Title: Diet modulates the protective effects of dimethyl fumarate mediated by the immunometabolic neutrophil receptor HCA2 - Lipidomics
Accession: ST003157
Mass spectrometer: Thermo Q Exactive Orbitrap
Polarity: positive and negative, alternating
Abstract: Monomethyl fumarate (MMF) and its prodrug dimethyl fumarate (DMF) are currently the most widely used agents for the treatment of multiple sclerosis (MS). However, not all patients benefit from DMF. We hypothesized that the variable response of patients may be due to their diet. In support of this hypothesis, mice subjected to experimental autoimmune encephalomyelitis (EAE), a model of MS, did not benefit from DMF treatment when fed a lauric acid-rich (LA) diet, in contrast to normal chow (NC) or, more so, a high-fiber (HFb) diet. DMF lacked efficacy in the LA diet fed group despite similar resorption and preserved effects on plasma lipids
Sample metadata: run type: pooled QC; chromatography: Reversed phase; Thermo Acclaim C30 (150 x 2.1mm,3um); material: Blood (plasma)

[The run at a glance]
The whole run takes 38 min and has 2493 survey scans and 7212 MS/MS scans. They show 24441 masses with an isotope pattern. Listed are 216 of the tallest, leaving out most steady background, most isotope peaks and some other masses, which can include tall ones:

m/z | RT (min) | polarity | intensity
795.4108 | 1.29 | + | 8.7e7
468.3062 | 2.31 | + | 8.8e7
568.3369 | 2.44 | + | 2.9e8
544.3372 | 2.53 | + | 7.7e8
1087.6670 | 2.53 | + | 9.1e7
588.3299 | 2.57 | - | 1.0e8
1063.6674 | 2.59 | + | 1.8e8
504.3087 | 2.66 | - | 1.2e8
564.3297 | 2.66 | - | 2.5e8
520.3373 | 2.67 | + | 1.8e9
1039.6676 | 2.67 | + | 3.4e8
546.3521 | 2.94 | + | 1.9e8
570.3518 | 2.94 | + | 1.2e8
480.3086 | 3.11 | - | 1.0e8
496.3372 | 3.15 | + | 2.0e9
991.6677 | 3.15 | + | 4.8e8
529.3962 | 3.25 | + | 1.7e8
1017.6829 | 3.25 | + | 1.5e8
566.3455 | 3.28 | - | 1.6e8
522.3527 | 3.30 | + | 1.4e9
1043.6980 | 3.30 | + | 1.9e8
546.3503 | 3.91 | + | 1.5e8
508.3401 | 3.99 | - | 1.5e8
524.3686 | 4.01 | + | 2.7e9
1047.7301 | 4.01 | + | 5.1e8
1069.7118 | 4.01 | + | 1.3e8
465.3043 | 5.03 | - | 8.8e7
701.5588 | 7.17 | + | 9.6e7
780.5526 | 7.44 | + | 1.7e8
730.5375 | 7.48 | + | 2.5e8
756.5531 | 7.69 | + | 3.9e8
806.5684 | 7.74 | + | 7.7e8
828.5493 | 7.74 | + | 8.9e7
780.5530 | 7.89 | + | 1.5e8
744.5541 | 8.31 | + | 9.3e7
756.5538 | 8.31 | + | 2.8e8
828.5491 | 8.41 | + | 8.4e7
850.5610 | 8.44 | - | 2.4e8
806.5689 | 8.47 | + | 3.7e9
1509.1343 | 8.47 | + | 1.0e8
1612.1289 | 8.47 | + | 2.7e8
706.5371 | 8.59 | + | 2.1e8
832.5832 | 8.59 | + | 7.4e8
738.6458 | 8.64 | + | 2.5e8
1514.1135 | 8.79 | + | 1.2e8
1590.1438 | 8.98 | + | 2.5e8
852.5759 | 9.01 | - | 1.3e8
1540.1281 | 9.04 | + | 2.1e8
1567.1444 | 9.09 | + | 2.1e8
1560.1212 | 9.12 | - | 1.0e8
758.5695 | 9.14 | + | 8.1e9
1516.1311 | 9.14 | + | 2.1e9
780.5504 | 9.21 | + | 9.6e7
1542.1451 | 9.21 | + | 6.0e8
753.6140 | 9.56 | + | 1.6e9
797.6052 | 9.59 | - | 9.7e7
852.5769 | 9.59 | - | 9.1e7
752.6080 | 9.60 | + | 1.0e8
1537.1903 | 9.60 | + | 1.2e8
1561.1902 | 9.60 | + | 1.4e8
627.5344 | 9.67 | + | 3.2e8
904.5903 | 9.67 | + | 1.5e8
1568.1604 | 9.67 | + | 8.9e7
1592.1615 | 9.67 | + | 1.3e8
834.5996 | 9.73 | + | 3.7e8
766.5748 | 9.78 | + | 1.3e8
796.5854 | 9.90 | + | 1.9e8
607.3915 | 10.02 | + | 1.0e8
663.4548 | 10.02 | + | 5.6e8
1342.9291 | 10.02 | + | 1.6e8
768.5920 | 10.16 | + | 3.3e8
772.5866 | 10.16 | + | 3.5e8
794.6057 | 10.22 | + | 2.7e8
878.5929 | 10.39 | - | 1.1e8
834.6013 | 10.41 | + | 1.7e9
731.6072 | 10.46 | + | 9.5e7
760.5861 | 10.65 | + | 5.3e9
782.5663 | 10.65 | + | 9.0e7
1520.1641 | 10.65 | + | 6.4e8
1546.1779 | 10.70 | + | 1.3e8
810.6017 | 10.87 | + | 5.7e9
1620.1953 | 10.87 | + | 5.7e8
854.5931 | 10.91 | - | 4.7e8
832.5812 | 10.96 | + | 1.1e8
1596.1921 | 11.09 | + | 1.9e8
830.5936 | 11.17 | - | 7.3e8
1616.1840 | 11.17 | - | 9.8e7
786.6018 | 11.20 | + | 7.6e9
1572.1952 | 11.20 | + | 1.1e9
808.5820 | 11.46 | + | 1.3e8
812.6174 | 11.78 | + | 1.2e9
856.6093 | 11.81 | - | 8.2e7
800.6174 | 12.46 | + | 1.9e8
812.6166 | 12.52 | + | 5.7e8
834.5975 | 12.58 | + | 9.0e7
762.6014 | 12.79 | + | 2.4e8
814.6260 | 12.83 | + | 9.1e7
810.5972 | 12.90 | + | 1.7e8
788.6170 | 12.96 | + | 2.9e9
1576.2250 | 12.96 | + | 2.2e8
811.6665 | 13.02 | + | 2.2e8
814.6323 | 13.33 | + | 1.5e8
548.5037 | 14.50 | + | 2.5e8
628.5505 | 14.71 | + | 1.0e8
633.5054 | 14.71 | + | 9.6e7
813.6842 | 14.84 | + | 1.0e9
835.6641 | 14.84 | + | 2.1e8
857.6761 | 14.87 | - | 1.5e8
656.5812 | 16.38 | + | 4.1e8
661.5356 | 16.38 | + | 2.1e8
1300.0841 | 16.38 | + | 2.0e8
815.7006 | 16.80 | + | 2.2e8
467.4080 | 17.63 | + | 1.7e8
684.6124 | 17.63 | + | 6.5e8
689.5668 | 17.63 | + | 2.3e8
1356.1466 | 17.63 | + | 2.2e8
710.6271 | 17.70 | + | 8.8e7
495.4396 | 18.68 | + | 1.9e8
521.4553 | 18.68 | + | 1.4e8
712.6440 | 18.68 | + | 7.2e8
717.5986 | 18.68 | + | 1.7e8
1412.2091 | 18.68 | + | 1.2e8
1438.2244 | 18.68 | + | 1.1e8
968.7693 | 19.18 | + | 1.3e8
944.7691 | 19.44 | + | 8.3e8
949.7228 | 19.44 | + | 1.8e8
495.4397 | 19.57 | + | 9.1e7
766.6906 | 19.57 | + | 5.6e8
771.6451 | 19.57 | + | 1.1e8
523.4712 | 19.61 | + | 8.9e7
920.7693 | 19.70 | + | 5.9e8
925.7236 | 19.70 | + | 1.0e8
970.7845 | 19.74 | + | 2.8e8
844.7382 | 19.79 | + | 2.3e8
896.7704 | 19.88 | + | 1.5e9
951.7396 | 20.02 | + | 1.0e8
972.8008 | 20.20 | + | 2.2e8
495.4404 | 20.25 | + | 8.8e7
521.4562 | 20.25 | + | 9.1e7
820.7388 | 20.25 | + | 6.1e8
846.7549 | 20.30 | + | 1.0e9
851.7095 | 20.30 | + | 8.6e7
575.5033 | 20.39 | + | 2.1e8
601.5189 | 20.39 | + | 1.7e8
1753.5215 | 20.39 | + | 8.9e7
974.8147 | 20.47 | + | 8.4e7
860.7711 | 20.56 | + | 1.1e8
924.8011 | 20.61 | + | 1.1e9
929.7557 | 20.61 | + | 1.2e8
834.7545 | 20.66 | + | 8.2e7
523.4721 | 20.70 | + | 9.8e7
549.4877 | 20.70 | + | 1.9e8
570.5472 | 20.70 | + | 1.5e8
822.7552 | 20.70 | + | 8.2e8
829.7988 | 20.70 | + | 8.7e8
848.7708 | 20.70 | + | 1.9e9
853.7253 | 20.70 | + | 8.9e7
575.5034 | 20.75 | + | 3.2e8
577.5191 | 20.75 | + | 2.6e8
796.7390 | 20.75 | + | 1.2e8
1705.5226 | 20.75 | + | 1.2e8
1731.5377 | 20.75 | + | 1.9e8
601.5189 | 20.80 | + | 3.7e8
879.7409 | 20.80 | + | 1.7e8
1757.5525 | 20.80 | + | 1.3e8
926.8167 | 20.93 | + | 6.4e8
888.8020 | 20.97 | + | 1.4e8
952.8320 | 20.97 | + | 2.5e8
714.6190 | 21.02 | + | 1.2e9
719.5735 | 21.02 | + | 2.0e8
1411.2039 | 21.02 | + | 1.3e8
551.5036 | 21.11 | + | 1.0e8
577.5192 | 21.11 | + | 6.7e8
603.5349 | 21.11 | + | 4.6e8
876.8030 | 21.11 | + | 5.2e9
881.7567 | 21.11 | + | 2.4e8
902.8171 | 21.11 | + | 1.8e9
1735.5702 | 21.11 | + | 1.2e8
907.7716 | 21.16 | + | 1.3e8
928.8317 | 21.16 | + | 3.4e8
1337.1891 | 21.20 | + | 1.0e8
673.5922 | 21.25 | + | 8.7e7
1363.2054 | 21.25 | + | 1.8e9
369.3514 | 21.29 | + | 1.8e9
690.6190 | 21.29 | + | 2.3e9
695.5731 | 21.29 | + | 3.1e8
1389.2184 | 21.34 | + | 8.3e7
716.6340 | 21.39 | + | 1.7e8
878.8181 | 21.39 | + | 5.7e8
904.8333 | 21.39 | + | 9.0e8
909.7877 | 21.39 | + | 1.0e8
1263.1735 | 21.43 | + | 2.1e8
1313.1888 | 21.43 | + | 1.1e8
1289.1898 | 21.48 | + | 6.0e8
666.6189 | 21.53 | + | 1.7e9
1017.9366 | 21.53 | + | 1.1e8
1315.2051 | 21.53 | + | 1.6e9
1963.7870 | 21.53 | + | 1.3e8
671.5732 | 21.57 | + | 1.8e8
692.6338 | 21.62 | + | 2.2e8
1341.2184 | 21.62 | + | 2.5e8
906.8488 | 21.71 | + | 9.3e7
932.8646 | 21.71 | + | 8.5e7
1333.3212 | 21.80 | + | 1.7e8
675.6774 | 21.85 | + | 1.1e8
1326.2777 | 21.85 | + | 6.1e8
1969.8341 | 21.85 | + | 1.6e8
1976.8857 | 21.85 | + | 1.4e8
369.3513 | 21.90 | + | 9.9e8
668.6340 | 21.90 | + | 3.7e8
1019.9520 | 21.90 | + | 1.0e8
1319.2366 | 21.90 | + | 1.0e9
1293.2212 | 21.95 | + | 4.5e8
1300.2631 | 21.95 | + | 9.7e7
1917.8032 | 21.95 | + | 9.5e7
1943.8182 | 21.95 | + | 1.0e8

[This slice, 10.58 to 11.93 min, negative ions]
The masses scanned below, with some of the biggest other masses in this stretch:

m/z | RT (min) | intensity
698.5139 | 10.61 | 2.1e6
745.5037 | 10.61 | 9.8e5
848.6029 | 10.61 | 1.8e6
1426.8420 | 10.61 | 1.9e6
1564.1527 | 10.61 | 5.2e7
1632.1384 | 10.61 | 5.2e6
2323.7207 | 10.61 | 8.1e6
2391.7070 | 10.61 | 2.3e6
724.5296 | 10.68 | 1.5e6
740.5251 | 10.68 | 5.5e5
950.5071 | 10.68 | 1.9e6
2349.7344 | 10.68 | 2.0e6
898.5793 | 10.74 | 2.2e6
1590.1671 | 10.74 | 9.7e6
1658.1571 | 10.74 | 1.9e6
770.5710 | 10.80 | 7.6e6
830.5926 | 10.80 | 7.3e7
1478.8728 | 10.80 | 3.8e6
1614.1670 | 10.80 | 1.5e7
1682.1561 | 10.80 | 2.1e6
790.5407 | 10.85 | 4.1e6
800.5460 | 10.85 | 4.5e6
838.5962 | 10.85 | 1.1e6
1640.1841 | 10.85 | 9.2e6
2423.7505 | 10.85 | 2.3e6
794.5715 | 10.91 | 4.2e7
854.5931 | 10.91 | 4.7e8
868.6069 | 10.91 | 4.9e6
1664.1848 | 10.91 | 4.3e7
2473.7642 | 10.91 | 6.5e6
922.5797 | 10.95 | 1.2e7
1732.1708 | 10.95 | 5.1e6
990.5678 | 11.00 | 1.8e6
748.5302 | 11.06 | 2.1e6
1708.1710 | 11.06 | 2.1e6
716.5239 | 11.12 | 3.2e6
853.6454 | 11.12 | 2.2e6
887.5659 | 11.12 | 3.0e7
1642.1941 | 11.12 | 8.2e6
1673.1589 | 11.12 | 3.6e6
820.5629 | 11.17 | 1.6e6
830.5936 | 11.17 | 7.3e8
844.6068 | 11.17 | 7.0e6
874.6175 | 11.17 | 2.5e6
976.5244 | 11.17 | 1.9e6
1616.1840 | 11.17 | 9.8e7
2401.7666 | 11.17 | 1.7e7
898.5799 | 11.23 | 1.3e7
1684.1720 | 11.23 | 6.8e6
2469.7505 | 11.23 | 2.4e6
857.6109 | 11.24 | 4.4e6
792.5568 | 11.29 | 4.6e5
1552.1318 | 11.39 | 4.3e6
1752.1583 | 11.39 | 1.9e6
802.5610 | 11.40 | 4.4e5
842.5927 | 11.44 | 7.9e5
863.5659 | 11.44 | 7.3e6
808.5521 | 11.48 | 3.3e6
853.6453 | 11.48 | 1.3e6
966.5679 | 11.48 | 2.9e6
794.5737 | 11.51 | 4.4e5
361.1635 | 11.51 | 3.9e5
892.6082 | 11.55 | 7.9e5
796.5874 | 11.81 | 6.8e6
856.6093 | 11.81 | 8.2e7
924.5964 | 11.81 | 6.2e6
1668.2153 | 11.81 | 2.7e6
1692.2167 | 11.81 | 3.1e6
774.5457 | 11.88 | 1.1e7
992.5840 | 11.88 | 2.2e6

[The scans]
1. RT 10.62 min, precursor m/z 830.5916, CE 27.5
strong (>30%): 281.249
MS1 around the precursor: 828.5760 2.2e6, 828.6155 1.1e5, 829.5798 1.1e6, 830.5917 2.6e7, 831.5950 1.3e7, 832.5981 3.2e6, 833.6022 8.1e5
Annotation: Lipid: PC 18:1_18:1 (C44H84NO8P, [M+HCOO]-).
Fragment ions:
  281.249: C18H33O2-

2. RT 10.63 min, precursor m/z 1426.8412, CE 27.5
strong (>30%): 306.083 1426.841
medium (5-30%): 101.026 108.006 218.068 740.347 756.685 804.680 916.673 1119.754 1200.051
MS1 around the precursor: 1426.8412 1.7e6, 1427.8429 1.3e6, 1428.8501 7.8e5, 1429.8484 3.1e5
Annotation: Best ion formula, uncertain: C69H124N3O27-.
Fragment ions:
  1426.841: C69H124N3O27- precursor
  306.083: C11H16NO9-
  218.068: C8H12NO6-
  101.026: C4H5O3-

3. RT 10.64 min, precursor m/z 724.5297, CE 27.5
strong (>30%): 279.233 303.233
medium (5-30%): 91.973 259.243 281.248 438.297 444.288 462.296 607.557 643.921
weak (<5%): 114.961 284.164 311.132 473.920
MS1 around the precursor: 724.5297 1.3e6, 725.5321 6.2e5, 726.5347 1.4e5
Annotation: Likely formula C41H76NO7P ([M-H]-, ion C41H75NO7P-). Likely class: Glycerophospholipids. This scan alone may not settle the call.
Fragment ions:
  444.288: C23H43NO5P-
  303.233: C20H31O2-
  284.164: C11H27NO5P-
  281.248: C18H33O2-
  279.233: C18H31O2-
  259.243: C19H31-

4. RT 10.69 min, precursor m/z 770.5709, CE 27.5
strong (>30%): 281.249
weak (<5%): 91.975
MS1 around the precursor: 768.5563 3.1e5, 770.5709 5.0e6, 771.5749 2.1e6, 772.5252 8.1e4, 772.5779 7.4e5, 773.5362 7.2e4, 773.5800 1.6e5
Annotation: Likely formula C43H82NO8P ([M-H]-, ion C43H81NO8P-). Likely class: Glycerophospholipids.
Fragment ions:
  281.249: C18H33O2-
Ranked candidates for C43H82NO8P [M-H]-:
  PE-NMe2(18:1(11Z)/18:1(9Z)), CCCCCCC=CCCCCCCCCCC(=O)OCC(COP(=O)(O)OCCN(C)C)OC(=O)CCCCCCCC=CCCCCCCCC, p=11%
  something else, p=89%

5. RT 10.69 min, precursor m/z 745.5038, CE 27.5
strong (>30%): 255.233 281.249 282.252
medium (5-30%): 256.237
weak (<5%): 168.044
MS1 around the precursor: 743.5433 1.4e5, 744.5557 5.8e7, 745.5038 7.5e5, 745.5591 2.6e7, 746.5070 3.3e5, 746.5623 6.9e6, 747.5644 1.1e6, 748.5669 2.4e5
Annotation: Best ion formula, uncertain: C40H74O10P-. This spectrum alone may not be enough to confirm it. The spectrum may be mixed.
Fragment ions:
  281.249: C18H33O2-
  255.233: C16H31O2-

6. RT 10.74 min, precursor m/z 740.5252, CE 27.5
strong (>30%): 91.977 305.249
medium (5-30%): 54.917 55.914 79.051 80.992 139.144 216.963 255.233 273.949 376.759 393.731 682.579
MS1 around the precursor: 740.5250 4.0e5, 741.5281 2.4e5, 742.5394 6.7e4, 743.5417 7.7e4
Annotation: Best ion formula, uncertain: C41H75NO8P-. Much of the strong signal is not assigned to this ion.

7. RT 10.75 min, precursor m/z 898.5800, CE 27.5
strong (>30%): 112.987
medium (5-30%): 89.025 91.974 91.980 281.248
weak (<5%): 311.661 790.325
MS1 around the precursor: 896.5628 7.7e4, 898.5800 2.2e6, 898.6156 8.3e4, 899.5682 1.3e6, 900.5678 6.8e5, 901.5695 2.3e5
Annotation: Elutes with scan 1, and together they fit one molecule, C44H84NO8P, as [M+HCOO]- there and [M+HCOO+HCOONa]- here. So this ion is probably C46H86NNaO12P-.
Fragment ions:
  112.987: C2H2NaO4-
  89.025: C3H5O3-

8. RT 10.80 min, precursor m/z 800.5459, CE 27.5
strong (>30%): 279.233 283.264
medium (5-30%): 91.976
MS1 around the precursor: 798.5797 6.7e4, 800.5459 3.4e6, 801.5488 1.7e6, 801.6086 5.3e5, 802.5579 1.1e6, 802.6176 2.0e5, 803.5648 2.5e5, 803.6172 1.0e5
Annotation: Probably PS 37:2, C43H80NO10P, as [M-H]-.
Fragment ions:
  283.264: C18H35O2-
  279.233: C18H31O2-

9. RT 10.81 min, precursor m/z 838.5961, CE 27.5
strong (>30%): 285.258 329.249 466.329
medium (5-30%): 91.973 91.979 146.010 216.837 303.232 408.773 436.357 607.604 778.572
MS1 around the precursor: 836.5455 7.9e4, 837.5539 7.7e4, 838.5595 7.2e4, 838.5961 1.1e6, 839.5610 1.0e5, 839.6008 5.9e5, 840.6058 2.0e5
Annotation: Tentatively the lipid PC O-38:5 (C46H84NO7P, [M+HCOO]-).
Fragment ions:
  607.604: C40H79O3-
  466.329: C23H49NO6P-
  436.357: C23H51NO4P-
  329.249: C22H33O2-
  303.232: C20H31O2-
  285.258: C21H33-
  146.010: C4H4NO5-

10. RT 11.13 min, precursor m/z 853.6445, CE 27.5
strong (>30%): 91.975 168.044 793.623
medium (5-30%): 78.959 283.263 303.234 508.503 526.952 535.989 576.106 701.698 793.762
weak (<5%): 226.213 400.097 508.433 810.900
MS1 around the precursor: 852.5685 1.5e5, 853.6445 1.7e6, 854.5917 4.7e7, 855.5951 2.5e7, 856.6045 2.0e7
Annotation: Probably SM 42:4;O2, C47H89N2O6P, as [M+HCOO]-.
Fragment ions:
  793.623: C46H86N2O6P- loss of C2H4O2
  701.698: C46H89N2O2-
  303.234: C20H31O2-
  168.044: C4H11NO4P-
  78.959: O3P-

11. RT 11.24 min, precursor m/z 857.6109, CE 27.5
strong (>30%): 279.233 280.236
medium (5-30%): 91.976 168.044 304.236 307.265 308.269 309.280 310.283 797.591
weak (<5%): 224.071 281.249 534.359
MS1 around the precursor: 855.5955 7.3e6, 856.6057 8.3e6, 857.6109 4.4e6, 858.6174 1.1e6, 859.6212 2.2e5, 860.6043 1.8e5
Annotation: Probably PC 38:3, C46H86NO8P, as [M+HCOO]-. The selected precursor is its M+1 isotope peak.

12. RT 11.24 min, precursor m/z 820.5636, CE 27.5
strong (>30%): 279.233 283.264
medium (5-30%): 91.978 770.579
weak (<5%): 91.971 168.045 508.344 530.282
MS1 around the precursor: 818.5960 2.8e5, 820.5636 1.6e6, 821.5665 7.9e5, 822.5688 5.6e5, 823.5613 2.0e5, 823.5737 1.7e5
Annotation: Tentatively the lipid PC 36:2 (C44H84NO8P, [M+Cl]-).
Fragment ions:
  283.264: C18H35O2-
  279.233: C18H31O2-
  168.045: C11H6NO-

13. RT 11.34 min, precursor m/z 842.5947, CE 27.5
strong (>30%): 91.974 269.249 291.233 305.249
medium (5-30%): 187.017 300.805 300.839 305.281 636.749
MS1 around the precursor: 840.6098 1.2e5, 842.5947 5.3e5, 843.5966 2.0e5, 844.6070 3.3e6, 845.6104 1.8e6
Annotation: Best ion formula, uncertain: C46H85NO10P-. Likely class: Glycerophospholipids.
Fragment ions:
  305.249: C20H33O2-
  291.233: C19H31O2-
  269.249: C17H33O2-
  187.017: C7H8O4P-

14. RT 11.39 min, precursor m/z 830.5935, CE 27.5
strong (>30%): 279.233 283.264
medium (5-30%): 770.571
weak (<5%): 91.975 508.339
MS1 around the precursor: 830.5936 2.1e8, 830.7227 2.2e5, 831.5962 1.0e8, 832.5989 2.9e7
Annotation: Comes out with scan 12, and together they fit one molecule, C44H84NO8P, as [M+Cl]- there and [M+HCOO]- here. Level 3: PC 18:0_18:2 | C44H84NO8P | [M+HCOO]-.
Fragment ions:
  770.571: C43H81NO8P- loss of C2H4O2
  283.264: C18H35O2-
  279.233: C18H31O2-

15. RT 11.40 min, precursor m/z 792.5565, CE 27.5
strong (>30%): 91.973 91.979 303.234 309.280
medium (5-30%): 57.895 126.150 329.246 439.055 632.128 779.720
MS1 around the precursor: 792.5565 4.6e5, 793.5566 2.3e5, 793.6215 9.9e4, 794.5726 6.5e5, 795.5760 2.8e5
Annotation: Ion formula C45H79NO8P-; adduct and structure open. This scan alone may not settle the call. Much of the strong signal is not assigned to this ion.

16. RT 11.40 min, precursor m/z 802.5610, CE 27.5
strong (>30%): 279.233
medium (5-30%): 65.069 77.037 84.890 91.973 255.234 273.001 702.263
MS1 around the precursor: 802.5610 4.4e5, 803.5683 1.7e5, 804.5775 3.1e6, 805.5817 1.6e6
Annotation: Tentatively the lipid PC 34:2 (C42H80NO8P, [M+HCOO]-).
Fragment ions:
  279.233: C18H31O2-
  273.001: C6H10O10P-
  255.234: C16H31O2-

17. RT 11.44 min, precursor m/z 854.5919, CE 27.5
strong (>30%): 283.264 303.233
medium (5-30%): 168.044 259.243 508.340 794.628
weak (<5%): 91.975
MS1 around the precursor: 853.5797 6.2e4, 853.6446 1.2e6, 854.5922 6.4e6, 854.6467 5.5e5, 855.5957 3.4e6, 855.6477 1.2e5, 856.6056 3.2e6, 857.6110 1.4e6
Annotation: [M+HCOO]- of PC 38:4, C46H84NO8P.
Fragment ions:
  508.340: C25H51NO7P-
  303.233: C20H31O2-
  283.264: C18H35O2-
  259.243: C19H31-
  168.044: C4H11NO4P-

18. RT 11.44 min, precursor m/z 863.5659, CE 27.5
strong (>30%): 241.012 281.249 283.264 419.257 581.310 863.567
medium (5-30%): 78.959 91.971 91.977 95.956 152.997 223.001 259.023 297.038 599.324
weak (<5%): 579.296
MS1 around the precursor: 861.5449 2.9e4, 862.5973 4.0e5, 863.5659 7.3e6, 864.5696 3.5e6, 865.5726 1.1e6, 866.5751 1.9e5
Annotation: The fragments point to phosphatidylinositol: PI 18:0_18:1, C45H85O13P, [M-H]-. Chain lengths come from the fragments; sn-positions and double-bond positions are open.
Fragment ions:
  863.567: C45H84O13P- precursor
  599.324: C27H52O12P-
  581.310: C27H50O11P-
  579.296: C27H48O11P-
  419.257: C21H40O6P-
  297.038: C9H14O9P-
  283.264: C18H35O2-
  281.249: C18H33O2-
  259.023: C6H12O9P-
  241.012: C6H10O8P-
  223.001: C6H8O7P-
  152.997: C3H6O5P-
  78.959: O3P-

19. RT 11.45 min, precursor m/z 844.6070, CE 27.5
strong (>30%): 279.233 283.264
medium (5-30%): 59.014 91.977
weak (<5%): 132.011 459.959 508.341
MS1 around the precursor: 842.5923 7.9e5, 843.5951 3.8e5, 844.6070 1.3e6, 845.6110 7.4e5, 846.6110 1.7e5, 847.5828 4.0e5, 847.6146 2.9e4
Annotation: [M+CH3COO]- of PC 18:0_18:2, C44H84NO8P (rule-based lipid annotation).
Fragment ions:
  508.341: C25H51NO7P-
  283.264: C18H35O2-
  279.233: C18H31O2-
  59.014: C2H3O2-

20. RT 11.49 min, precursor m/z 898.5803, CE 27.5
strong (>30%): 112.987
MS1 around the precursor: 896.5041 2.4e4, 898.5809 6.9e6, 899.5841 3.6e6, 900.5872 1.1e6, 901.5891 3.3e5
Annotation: Elutes with scan 14, and together they fit one molecule, C44H84NO8P, as [M+HCOO]- there and [M+HCOO+HCOONa]- here. Without that clue: Best ion formula, uncertain: C48H85NO12P-. Another ion of the same compound would help confirm this.

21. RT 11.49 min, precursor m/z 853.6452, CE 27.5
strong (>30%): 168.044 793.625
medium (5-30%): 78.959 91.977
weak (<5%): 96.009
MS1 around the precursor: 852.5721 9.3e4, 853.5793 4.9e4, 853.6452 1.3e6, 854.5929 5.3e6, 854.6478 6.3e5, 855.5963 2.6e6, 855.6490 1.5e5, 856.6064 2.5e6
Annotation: Probably SM 42:4;O2, C47H89N2O6P, as [M+HCOO]-.
Fragment ions:
  793.625: C46H86N2O6P- loss of C2H4O2
  168.044: C4H11NO4P-
  96.009: C4H2NO2-
  78.959: O3P-

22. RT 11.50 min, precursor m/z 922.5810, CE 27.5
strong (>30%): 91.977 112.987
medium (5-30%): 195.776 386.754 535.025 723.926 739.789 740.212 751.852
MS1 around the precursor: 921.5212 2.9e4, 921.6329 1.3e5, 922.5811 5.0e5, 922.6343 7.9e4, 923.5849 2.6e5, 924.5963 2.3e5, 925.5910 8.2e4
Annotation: Comes out with scan 17, and together they fit one molecule, C46H84NO8P, as [M+HCOO]- there and [M+HCOO+HCOONa]- here. That would make the ion C48H86NNaO12P-.

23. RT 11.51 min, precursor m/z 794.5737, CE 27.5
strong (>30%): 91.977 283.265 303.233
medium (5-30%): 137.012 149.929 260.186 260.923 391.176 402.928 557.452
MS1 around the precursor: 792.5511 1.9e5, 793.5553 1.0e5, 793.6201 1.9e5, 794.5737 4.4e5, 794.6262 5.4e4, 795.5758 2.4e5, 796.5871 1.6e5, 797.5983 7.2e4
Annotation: Likely formula C45H82NO8P ([M-H]-, ion C45H81NO8P-). Likely class: Glycerophospholipids. This scan alone may not settle the call.
Fragment ions:
  303.233: C20H31O2-
  283.265: C18H35O2-

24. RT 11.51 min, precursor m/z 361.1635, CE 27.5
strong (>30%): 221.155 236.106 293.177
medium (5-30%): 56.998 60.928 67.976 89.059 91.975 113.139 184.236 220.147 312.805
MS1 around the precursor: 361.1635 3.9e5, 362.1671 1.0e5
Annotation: Ranked ion formulas (unconfirmed): C20H25O6- 0.51. If right, neutral C20H26O6, [M-H]-. Under C20H25O6-: fragments: 221.155 C14H21O2-, 56.998 C2HO2-. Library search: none.

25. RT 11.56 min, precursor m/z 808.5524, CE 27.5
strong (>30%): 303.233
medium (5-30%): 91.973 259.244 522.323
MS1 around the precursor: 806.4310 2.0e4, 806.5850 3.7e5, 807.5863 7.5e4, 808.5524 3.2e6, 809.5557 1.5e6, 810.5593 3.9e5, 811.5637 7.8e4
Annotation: Likely formula C45H80NO9P ([M-H]-, ion C45H79NO9P-). Likely class: Glycerophospholipids.
Fragment ions:
  522.323: C25H49NO8P-
  303.233: C20H31O2-
  259.244: C19H31-
Ranked candidates for C45H80NO9P [M-H]-:
  CCCCCC=CCC=CCC=CCC=CCCCC(=O)OC(COC(C)=O)COP(=O)(O)OCCNC(=O)CCCCCCCCCCCCCCCCC, p=19%
  CCCCCC=CCC=CCC=CCC=CCCCC(=O)OCC(COP(=O)(O)OCCNC(=O)CCCCCCCCCCCCCCCCC)OC(C)=O, p=12%
  CCCCCC=CCC=CCC=CCC=CCCCC(=O)OCC(COP(=O)(O)OCCNC(=O)CCCCCCC)OC(=O)CCCCCCCCCCC, p=3%
  CCCCCC=CCC=CCC=CCC=CCCCC(=O)OCC(COP(=O)(O)OCCNC(=O)CCCCC)OC(=O)CCCCCCCCCCCCC, p=3%
  something else, p=63%

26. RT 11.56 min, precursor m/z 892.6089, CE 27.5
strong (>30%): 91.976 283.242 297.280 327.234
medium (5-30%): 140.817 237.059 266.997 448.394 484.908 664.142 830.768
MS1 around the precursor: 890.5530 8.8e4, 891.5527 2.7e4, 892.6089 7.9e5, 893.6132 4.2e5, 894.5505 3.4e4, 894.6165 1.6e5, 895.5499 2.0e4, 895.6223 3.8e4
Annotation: Best ion formula, uncertain: C50H87NO10P-.
Fragment ions:
  297.280: C19H37O2-
  283.242: C21H31-

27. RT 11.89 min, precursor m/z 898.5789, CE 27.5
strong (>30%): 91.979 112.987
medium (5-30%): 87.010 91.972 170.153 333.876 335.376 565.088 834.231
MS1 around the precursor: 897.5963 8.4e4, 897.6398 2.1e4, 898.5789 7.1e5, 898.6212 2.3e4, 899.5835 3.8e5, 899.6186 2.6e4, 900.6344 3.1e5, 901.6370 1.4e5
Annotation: This mass peaks at the same time as that of scan 14, and the two masses fit one molecule, C44H84NO8P, as [M+HCOO]- there and [M+HCOO+HCOONa]- here. That would make the ion C46H86NNaO12P-.
Fragment ions:
  112.987: C2H2NaO4-
  87.010: C3H3O3-

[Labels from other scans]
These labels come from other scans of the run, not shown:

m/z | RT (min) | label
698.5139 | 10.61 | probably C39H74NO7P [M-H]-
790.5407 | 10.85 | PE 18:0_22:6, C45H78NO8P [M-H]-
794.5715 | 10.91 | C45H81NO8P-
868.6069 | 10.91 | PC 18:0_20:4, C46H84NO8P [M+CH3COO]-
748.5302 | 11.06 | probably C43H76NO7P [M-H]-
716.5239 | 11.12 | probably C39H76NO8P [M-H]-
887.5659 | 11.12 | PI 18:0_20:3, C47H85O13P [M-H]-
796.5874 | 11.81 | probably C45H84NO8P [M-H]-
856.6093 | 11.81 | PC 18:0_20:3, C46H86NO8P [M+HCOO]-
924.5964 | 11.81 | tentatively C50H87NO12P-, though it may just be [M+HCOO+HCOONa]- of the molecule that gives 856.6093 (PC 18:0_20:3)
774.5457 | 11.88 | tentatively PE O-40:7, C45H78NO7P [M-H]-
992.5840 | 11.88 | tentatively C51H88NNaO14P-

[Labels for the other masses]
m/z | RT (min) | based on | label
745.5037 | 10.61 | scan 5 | tentatively C40H74O10P- (the spectrum may be mixed)
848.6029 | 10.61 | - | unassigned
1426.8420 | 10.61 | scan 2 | tentatively C69H124N3O27-
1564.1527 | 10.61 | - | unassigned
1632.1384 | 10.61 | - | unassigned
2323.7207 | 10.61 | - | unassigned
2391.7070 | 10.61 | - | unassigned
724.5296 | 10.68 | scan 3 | probably C41H76NO7P [M-H]-
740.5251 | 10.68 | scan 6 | tentatively C41H75NO8P- (the spectrum may be mixed)
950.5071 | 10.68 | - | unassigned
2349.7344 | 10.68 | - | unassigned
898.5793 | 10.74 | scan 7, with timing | probably [M+HCOO+HCOONa]- of the molecule that gives 830.5926 (PC 18:1_18:1)
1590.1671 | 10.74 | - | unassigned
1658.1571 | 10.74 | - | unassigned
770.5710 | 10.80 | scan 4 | probably C43H82NO8P [M-H]-
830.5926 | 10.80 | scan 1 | PC 18:1_18:1, C44H84NO8P [M+HCOO]-
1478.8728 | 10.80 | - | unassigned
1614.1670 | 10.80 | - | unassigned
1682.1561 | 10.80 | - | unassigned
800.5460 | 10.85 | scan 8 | likely PS 37:2, C43H80NO10P [M-H]-
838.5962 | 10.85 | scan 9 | tentatively PC O-38:5, C46H84NO7P [M+HCOO]-
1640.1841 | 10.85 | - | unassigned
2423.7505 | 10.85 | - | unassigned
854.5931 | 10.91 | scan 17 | PC 38:4, C46H84NO8P [M+HCOO]-
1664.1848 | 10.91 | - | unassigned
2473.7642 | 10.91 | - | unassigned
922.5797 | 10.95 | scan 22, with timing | probably [M+HCOO+HCOONa]- of the molecule that gives 854.5931 (PC 38:4)
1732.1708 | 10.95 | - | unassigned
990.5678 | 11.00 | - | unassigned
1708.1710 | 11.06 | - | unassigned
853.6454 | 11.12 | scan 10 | likely SM 42:4;O2, C47H89N2O6P [M+HCOO]-
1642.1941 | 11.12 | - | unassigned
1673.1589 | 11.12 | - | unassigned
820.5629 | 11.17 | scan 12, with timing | probably [M+Cl]- of the molecule that gives 830.5936 (PC 18:0_18:2)
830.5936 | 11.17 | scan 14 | PC 18:0_18:2, C44H84NO8P [M+HCOO]-
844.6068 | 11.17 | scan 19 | PC 18:0_18:2, C44H84NO8P [M+CH3COO]-
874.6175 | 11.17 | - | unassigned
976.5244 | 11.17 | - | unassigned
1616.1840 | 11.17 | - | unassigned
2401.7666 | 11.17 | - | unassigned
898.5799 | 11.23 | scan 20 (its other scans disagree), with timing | tentatively C48H85NO12P-, though it may just be [M+HCOO+HCOONa]- of the molecule that gives 830.5936 (PC 18:0_18:2)
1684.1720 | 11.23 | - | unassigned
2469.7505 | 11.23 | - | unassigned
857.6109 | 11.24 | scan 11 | perhaps an isotope peak of C47H87NO10P-
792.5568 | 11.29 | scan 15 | probably C45H79NO8P- (the spectrum may be mixed)
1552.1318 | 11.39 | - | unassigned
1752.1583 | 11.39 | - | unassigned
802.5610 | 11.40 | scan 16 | tentatively PC 34:2, C42H80NO8P [M+HCOO]-
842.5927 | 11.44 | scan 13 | tentatively C46H85NO10P-
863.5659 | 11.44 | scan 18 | PI 18:0_18:1, C45H85O13P [M-H]-
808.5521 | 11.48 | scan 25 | probably C45H80NO9P [M-H]-
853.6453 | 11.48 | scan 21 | likely SM 42:4;O2, C47H89N2O6P [M+HCOO]-
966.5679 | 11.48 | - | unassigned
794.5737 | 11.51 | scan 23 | probably C45H82NO8P [M-H]-
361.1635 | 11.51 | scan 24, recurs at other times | unassigned (perhaps background, or a peak's tail)
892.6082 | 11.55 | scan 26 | tentatively C50H87NO10P-
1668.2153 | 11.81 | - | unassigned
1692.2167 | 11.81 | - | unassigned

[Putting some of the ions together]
- At 10.80 min, 2 masses probably come from one molecule, PC 18:1_18:1 (C44H84NO8P): 830.5926 [M+HCOO]- and 898.5793 [M+HCOO+HCOONa]-.
- At 10.91 min, 2 masses probably come from one molecule, PC 38:4 (C46H84NO8P): 854.5931 [M+HCOO]- and 922.5797 [M+HCOO+HCOONa]-.
- At 11.17 min, 2 masses probably come from one molecule, PC 18:0_18:2 (C44H84NO8P): 830.5936 [M+HCOO]- and 820.5629 [M+Cl]-.